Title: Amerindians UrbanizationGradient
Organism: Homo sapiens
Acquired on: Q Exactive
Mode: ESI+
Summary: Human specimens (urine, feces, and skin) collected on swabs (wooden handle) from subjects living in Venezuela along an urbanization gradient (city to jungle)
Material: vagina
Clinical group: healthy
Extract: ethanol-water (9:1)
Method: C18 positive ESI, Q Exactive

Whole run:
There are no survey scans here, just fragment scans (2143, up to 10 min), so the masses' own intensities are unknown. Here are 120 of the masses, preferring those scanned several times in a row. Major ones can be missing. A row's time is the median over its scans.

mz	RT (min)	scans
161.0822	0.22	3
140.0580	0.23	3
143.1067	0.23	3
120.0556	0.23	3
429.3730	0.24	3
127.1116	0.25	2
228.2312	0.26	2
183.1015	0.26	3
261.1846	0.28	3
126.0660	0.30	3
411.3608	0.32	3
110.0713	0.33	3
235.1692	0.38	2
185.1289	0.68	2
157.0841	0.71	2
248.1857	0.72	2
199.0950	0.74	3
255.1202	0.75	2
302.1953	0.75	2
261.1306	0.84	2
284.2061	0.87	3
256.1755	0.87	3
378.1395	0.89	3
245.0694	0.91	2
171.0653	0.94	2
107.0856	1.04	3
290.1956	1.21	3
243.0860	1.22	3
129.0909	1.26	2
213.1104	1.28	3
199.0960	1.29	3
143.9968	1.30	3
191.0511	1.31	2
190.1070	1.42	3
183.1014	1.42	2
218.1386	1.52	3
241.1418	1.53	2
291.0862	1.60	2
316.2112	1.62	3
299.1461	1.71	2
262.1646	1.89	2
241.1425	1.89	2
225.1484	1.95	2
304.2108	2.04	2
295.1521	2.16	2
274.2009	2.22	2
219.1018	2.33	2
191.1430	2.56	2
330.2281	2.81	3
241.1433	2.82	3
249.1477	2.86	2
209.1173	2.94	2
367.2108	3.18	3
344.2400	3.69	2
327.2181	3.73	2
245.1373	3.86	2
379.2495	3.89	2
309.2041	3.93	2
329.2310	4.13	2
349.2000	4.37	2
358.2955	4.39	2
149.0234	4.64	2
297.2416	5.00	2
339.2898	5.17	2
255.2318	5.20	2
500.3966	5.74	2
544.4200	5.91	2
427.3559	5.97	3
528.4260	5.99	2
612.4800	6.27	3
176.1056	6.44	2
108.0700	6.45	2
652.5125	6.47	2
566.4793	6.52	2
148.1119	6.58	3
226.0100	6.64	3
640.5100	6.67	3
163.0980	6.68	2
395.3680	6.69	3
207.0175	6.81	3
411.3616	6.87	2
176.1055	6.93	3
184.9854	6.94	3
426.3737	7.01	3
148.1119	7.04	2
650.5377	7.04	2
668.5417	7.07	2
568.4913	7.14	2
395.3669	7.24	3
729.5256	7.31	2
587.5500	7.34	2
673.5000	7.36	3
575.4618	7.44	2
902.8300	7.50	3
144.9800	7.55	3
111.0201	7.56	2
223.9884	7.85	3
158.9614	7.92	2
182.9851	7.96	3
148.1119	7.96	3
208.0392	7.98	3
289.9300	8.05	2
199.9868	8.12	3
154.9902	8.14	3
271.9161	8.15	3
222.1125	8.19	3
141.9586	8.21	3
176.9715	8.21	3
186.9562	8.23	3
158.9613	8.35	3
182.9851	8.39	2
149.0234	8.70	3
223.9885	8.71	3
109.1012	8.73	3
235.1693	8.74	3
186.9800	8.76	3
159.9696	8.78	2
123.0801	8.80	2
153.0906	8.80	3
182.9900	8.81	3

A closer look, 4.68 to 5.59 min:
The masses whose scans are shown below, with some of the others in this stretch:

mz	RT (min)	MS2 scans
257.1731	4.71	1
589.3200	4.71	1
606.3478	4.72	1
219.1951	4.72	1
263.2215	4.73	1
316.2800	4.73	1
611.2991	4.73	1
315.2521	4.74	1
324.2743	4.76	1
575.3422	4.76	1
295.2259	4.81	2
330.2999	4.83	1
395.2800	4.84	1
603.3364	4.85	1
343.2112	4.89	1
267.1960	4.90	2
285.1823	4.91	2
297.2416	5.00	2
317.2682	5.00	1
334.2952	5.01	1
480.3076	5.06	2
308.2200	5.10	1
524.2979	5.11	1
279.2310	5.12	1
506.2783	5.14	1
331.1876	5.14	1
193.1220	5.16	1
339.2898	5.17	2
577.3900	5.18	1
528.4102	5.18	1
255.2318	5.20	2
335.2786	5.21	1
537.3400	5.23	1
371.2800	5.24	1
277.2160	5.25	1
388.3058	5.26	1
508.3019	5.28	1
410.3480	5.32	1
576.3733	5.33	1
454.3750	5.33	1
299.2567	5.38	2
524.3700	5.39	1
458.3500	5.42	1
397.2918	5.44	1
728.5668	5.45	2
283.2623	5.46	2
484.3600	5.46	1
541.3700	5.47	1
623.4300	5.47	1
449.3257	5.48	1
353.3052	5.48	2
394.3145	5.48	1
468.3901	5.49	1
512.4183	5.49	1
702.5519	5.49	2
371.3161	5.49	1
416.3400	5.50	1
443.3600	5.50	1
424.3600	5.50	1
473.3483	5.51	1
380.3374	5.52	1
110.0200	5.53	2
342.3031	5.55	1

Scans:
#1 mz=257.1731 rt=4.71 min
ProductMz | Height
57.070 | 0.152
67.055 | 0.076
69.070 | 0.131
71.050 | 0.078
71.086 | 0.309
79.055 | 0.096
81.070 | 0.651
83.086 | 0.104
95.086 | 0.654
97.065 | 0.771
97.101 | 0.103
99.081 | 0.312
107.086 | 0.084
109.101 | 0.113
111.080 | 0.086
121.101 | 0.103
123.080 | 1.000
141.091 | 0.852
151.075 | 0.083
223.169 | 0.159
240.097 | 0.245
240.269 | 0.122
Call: C14H25O4+; most likely C14H24O4 as [M+H]+. No structure assigned.

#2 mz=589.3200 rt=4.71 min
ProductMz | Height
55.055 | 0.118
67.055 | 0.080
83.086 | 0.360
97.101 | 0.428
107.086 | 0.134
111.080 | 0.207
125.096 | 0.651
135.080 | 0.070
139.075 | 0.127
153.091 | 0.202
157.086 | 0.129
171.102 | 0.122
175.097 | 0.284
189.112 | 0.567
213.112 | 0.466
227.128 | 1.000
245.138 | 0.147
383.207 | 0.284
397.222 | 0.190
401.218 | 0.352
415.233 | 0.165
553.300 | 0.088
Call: Ion formula probably C29H49O12+.

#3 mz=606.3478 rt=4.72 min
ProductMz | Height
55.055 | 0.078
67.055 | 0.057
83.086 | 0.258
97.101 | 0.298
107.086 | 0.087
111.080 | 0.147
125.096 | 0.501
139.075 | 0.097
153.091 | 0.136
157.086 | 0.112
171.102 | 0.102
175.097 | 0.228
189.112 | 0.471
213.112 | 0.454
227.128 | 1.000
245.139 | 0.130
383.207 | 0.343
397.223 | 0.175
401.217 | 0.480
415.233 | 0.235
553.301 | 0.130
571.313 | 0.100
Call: Losses from the precursor: H2O + NH3 to 571.313. Ion formula probably C29H52NO12+.

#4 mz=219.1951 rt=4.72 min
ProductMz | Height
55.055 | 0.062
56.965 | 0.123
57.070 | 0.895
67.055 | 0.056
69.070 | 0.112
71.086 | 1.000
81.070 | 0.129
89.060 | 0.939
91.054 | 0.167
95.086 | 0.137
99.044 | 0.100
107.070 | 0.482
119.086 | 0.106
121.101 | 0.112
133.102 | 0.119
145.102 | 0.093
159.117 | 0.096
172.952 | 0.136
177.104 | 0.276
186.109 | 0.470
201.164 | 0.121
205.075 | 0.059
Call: Peaks explained: 107.070 C4H11O3+, 71.086 C5H11+, 57.070 C4H9+. C12H27O3+; most likely C12H26O3 as [M+H]+. No structure assigned.
Ranked candidates for C12H26O3 [M+H]+:
- 0.10 2-(2-octoxyethoxy)ethanol, CCCCCCCCOCCOCCO
- 0.90 something else

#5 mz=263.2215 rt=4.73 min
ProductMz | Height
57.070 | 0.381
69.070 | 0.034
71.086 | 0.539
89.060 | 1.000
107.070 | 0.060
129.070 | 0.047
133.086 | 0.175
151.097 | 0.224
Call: Likely 2-[2-(2-octoxyethoxy)ethoxy]ethanol, CCCCCCCCOCCOCCOCCO (C14H30O4, [M+H]+). Likely class: Organooxygen compounds.
Ranked candidates for C14H30O4 [M+H]+:
- 0.71 2-[2-(2-octoxyethoxy)ethoxy]ethanol, CCCCCCCCOCCOCCOCCO
- 0.04 2-[2-[2-(2-ethylhexoxy)ethoxy]ethoxy]ethanol, CCCCC(CC)COCCOCCOCCO
- 0.25 something else

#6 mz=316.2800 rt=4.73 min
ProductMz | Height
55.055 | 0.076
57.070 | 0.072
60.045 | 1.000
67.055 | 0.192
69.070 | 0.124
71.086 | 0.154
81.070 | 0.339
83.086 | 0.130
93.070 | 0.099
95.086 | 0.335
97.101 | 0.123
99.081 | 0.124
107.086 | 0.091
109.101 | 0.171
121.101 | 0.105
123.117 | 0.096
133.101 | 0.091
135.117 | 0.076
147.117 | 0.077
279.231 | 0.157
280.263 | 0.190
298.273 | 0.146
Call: Fragments with one fitting formula: 109.101 C8H13+, 95.086 C7H11+, 81.070 C6H9+, 67.055 C5H7+, 60.045 C2H6NO+.

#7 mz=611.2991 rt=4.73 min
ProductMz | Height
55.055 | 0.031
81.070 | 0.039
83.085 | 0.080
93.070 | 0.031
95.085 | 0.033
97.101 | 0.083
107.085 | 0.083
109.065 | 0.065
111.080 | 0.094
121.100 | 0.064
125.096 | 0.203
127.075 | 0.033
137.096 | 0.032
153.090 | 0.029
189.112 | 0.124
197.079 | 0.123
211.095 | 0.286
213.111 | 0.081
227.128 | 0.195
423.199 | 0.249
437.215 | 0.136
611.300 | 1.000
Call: Ion formula probably C29H48NaO12+.

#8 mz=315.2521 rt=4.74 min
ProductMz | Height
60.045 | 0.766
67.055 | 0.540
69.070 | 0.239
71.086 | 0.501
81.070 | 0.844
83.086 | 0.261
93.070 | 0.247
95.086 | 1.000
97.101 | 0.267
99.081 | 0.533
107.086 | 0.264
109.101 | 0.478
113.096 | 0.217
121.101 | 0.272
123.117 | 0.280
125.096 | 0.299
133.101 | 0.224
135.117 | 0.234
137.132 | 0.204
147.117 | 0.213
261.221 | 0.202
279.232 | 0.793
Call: Losses from the precursor: 2 H2O to 279.232, 3 H2O to 261.221. Tentatively the lipid FA 18:1;O2 (C18H34O4, [M+H]+).

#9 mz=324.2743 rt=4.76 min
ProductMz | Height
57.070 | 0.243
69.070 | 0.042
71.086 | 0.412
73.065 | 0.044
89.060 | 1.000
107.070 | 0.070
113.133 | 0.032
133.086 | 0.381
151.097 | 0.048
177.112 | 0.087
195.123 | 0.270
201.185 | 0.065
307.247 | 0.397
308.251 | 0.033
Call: Losses from the precursor: NH3 to 307.247. [M+NH4]+ of C16H34O5; best candidate, uncertain: CCCCCCCCOCCOCCOCCOCCO.
Ranked candidates for C16H34O5 [M+NH4]+:
- 0.64 CCCCCCCCOCCOCCOCCOCCO
- 0.36 something else

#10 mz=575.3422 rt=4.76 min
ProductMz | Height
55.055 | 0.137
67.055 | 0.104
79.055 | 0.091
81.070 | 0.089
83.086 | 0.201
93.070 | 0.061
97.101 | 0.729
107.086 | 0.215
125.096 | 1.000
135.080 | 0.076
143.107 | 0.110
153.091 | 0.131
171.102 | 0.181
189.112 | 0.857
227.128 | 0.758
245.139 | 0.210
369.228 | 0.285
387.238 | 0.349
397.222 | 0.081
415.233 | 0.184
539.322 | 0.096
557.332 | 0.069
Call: Assigned ions: 227.128 C12H19O4+, 189.112 C9H17O4+. Ion formula probably C29H51O11+.

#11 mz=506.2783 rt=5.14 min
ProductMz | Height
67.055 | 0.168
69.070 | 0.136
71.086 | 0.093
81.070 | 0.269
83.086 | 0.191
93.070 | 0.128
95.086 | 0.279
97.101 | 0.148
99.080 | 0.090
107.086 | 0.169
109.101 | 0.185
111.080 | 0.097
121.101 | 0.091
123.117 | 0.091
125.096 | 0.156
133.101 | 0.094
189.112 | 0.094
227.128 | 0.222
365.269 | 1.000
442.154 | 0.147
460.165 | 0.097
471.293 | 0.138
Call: Fragments with one fitting formula: 109.101 C8H13+, 107.086 C8H11+, 95.086 C7H11+, 83.086 C6H11+, 81.070 C6H9+. Candidate ion formulas, none certain: C24H44NO8S+ 0.34.

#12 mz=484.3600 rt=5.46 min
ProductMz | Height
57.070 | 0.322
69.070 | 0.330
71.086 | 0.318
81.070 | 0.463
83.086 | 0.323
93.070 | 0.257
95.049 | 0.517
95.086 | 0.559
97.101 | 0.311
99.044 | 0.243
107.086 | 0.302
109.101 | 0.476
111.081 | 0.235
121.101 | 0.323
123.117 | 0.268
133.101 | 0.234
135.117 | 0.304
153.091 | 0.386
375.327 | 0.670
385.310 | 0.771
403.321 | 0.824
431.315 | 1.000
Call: Ion formula probably C27H50NO6+. Another ion of the same compound would help confirm this.

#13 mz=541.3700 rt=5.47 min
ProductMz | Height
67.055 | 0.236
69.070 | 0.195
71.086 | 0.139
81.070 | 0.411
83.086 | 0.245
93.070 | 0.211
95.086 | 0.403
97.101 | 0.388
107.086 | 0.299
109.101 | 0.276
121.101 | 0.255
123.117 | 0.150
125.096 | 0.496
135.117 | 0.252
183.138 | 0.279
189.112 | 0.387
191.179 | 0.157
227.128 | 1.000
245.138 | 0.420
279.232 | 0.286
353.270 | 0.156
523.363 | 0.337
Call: Ion formula probably C30H53O8+.

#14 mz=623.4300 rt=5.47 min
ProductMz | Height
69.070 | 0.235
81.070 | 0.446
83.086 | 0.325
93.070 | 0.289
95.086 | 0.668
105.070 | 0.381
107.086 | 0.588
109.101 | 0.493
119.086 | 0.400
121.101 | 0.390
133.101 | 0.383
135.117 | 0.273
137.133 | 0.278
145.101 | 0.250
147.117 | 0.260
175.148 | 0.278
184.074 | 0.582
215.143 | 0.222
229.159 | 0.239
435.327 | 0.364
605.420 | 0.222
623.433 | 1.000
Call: Losses from the precursor: H2O to 605.420. Candidate ion formulas, none certain: C39H59O6+ 0.80. The first would be C39H58O6 as [M+H]+. Assuming C39H59O6+: peaks explained: 109.101 C8H13+, 107.086 C8H11+, 95.086 C7H11+.

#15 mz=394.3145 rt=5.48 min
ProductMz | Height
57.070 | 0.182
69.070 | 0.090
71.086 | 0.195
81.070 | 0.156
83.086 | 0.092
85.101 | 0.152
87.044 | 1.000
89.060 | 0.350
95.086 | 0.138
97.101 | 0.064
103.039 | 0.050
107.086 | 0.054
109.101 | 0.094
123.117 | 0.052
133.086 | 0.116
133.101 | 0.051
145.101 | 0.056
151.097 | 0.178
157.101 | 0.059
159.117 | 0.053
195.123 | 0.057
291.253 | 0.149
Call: Ion formula probably C20H44NO6+.
Ranked candidates for C20H40O6 [M+NH4]+:
- 0.27 methyl 3-[2-[2-(2-decoxyethoxy)ethoxy]ethoxy]propanoate, CCCCCCCCCCOCCOCCOCCOCCC(=O)OC
- 0.03 4-[2-[2-(2-decoxyethoxy)ethoxy]ethoxy]butanoic acid, CCCCCCCCCCOCCOCCOCCOCCCC(=O)O
- 0.70 something else

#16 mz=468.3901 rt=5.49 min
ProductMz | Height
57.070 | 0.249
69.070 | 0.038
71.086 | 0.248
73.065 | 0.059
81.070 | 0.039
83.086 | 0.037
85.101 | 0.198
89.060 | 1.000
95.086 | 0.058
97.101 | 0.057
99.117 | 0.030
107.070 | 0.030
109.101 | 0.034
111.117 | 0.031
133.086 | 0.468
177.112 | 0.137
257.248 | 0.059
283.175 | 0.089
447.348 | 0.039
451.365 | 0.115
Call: Losses from the precursor: NH3 to 451.365. [M+NH4]+ of C24H50O7; a weak lead is Hexaethylene glycol monododecyl ether, CCCCCCCCCCCCOCCOCCOCCOCCOCCOCCO or something close to it.

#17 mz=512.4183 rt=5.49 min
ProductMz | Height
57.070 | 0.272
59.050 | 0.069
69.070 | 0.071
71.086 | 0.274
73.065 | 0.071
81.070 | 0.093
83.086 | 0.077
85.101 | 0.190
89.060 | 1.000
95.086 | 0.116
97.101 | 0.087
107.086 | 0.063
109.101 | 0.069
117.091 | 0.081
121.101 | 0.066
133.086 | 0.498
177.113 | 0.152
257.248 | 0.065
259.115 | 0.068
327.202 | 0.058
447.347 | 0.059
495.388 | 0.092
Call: [M+NH4]+ of C26H54O8; a weak lead is Dodecylheptaglycol, CCCCCCCCCCCCOCCOCCOCCOCCOCCOCCOCCO or something close to it. Likely class: Organooxygen compounds.

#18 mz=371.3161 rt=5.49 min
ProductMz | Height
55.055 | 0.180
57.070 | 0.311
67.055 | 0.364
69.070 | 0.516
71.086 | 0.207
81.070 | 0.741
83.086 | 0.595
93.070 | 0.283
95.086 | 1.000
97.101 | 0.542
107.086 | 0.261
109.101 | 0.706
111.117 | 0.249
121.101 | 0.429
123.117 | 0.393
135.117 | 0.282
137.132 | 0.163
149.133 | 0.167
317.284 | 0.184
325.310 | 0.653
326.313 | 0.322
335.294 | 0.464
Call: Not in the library, but it fragments like FA 22:1 offset by +31.9898 = +O2. So [M+H]+ of C22H42O4. Likely change: two more oxygens. The formula is firmer than the structure.

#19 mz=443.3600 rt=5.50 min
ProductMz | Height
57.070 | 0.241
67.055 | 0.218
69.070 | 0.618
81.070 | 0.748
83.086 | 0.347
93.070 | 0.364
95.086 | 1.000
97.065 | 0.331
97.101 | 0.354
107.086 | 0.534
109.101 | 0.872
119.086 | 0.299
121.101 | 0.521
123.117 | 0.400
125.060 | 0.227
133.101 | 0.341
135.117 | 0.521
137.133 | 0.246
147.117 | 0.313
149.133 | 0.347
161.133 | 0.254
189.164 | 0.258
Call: Fragments with one fitting formula: 109.101 C8H13+, 107.086 C8H11+, 95.086 C7H11+, 81.070 C6H9+, 69.070 C5H9+. Candidate ion formulas, none certain: C23H47N4O4+ 0.72. The first would be C23H46N4O4 as [M+H]+.

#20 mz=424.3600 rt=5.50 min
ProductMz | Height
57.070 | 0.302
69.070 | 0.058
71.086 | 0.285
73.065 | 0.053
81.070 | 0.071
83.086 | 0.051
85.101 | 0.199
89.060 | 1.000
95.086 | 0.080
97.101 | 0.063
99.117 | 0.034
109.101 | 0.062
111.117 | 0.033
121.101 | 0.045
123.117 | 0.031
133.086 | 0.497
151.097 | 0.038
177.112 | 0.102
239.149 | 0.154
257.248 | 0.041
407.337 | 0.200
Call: Assigned ions: 407.337 C22H47O6+, 239.149 C10H23O6+, 95.086 C7H11+, 85.101 C6H13+, 71.086 C5H11+, 57.070 C4H9+. [M+NH4]+ of C22H46O6; a weak lead is Laureth-5, CCCCCCCCCCCCOCCOCCOCCOCCOCCO or something close to it.

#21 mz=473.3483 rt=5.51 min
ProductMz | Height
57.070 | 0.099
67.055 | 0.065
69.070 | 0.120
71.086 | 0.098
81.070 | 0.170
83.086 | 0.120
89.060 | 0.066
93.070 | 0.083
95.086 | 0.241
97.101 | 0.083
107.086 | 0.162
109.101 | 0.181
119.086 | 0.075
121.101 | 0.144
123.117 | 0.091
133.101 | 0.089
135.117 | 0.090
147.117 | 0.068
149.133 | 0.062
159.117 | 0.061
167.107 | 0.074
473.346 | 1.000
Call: Comes out with scan 16, and together they fit one molecule, C24H50O7, as [M+NH4]+ there and [M+Na]+ here. From this scan alone: Ion formula probably C26H49O7+. Another ion of the same compound would help confirm this.

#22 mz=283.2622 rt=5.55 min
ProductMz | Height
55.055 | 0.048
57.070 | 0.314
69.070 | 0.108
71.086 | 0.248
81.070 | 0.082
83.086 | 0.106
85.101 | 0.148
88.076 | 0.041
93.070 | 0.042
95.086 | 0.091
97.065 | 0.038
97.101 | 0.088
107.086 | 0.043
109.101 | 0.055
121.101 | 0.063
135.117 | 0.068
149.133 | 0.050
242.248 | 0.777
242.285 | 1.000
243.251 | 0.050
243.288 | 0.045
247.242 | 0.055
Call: Ion formula probably C18H35O2+. Much of the strong signal is not assigned to this ion.

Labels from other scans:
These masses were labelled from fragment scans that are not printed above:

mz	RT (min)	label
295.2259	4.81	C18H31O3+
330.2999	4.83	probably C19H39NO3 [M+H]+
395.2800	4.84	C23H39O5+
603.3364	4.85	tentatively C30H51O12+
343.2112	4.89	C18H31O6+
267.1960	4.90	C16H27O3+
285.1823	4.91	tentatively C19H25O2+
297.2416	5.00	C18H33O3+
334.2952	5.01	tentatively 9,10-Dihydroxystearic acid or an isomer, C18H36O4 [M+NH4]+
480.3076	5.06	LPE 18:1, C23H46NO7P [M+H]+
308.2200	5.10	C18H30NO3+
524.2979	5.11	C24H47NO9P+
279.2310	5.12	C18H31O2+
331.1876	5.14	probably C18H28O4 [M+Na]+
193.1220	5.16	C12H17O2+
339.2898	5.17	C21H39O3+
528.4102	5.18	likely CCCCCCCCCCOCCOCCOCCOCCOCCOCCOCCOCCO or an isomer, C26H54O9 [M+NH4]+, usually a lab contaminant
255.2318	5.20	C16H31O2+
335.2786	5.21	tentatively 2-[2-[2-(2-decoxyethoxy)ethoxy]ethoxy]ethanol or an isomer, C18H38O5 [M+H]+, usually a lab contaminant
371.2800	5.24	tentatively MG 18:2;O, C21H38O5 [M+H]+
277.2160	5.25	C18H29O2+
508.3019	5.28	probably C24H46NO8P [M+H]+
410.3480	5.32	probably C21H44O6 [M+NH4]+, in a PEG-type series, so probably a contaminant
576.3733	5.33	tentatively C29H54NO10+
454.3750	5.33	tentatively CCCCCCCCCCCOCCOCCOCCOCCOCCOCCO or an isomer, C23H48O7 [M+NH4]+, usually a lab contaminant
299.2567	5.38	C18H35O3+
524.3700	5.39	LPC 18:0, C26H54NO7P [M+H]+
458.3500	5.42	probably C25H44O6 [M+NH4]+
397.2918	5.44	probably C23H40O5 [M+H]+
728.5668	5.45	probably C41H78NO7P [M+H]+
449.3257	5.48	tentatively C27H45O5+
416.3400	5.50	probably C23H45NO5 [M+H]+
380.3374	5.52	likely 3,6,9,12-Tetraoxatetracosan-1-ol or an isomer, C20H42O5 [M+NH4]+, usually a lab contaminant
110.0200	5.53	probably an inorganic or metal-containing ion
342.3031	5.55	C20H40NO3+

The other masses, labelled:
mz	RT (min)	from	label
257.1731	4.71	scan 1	probably C14H24O4 [M+H]+
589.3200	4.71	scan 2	tentatively C29H49O12+
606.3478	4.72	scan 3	tentatively C29H52NO12+
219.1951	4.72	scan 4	probably C12H26O3 [M+H]+
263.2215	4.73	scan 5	likely 2-[2-(2-octoxyethoxy)ethoxy]ethanol, C14H30O4 [M+H]+, usually a lab contaminant
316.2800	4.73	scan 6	no label
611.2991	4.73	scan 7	tentatively C29H48NaO12+
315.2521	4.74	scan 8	tentatively FA 18:1;O2, C18H34O4 [M+H]+
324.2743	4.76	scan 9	tentatively CCCCCCCCOCCOCCOCCOCCO, C16H34O5 [M+NH4]+, usually a lab contaminant
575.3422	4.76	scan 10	tentatively C29H51O11+
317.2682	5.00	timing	probably [M+H]+ of the molecule that gives 334.2952 (tentatively 9,10-Dihydroxystearic acid or an isomer)
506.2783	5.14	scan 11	no label
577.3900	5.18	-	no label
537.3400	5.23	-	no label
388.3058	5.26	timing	probably [M+NH4]+ of the molecule that gives 371.2800 (tentatively MG 18:2;O)
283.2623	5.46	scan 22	tentatively C18H35O2+ (the spectrum may be mixed)
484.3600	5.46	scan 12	tentatively C27H50NO6+
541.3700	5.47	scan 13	tentatively C30H53O8+
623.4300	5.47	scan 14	no label
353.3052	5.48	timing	probably [M+H-H2O]+ of the molecule that gives 371.3161 (C22H42O4)
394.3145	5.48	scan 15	tentatively C20H44NO6+
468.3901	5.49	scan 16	tentatively Hexaethylene glycol monododecyl ether or an isomer, C24H50O7 [M+NH4]+, usually a lab contaminant
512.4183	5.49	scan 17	tentatively Dodecylheptaglycol or an isomer, C26H54O8 [M+NH4]+, usually a lab contaminant
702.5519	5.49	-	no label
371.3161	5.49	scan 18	probably C22H42O4 [M+H]+
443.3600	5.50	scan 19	no label
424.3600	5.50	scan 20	tentatively Laureth-5 or an isomer, C22H46O6 [M+NH4]+, usually a lab contaminant
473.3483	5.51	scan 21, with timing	tentatively C26H49O7+, though it may just be [M+Na]+ of the molecule that gives 468.3901 (tentatively Hexaethylene glycol monododecyl ether or an isomer), usually a lab contaminant

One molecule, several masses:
- At 5.01 min, 2 masses probably come from one molecule, tentatively 9,10-Dihydroxystearic acid or an isomer (C18H36O4): 334.2952 [M+NH4]+ and 317.2682 [M+H]+.
- At 5.24 min, 2 masses probably come from one molecule, tentatively MG 18:2;O (C21H38O5): 371.2800 [M+H]+ and 388.3058 [M+NH4]+.
- At 5.49 min, 2 masses probably come from one molecule, C22H42O4: 371.3161 [M+H]+ and 353.3052 [M+H-H2O]+.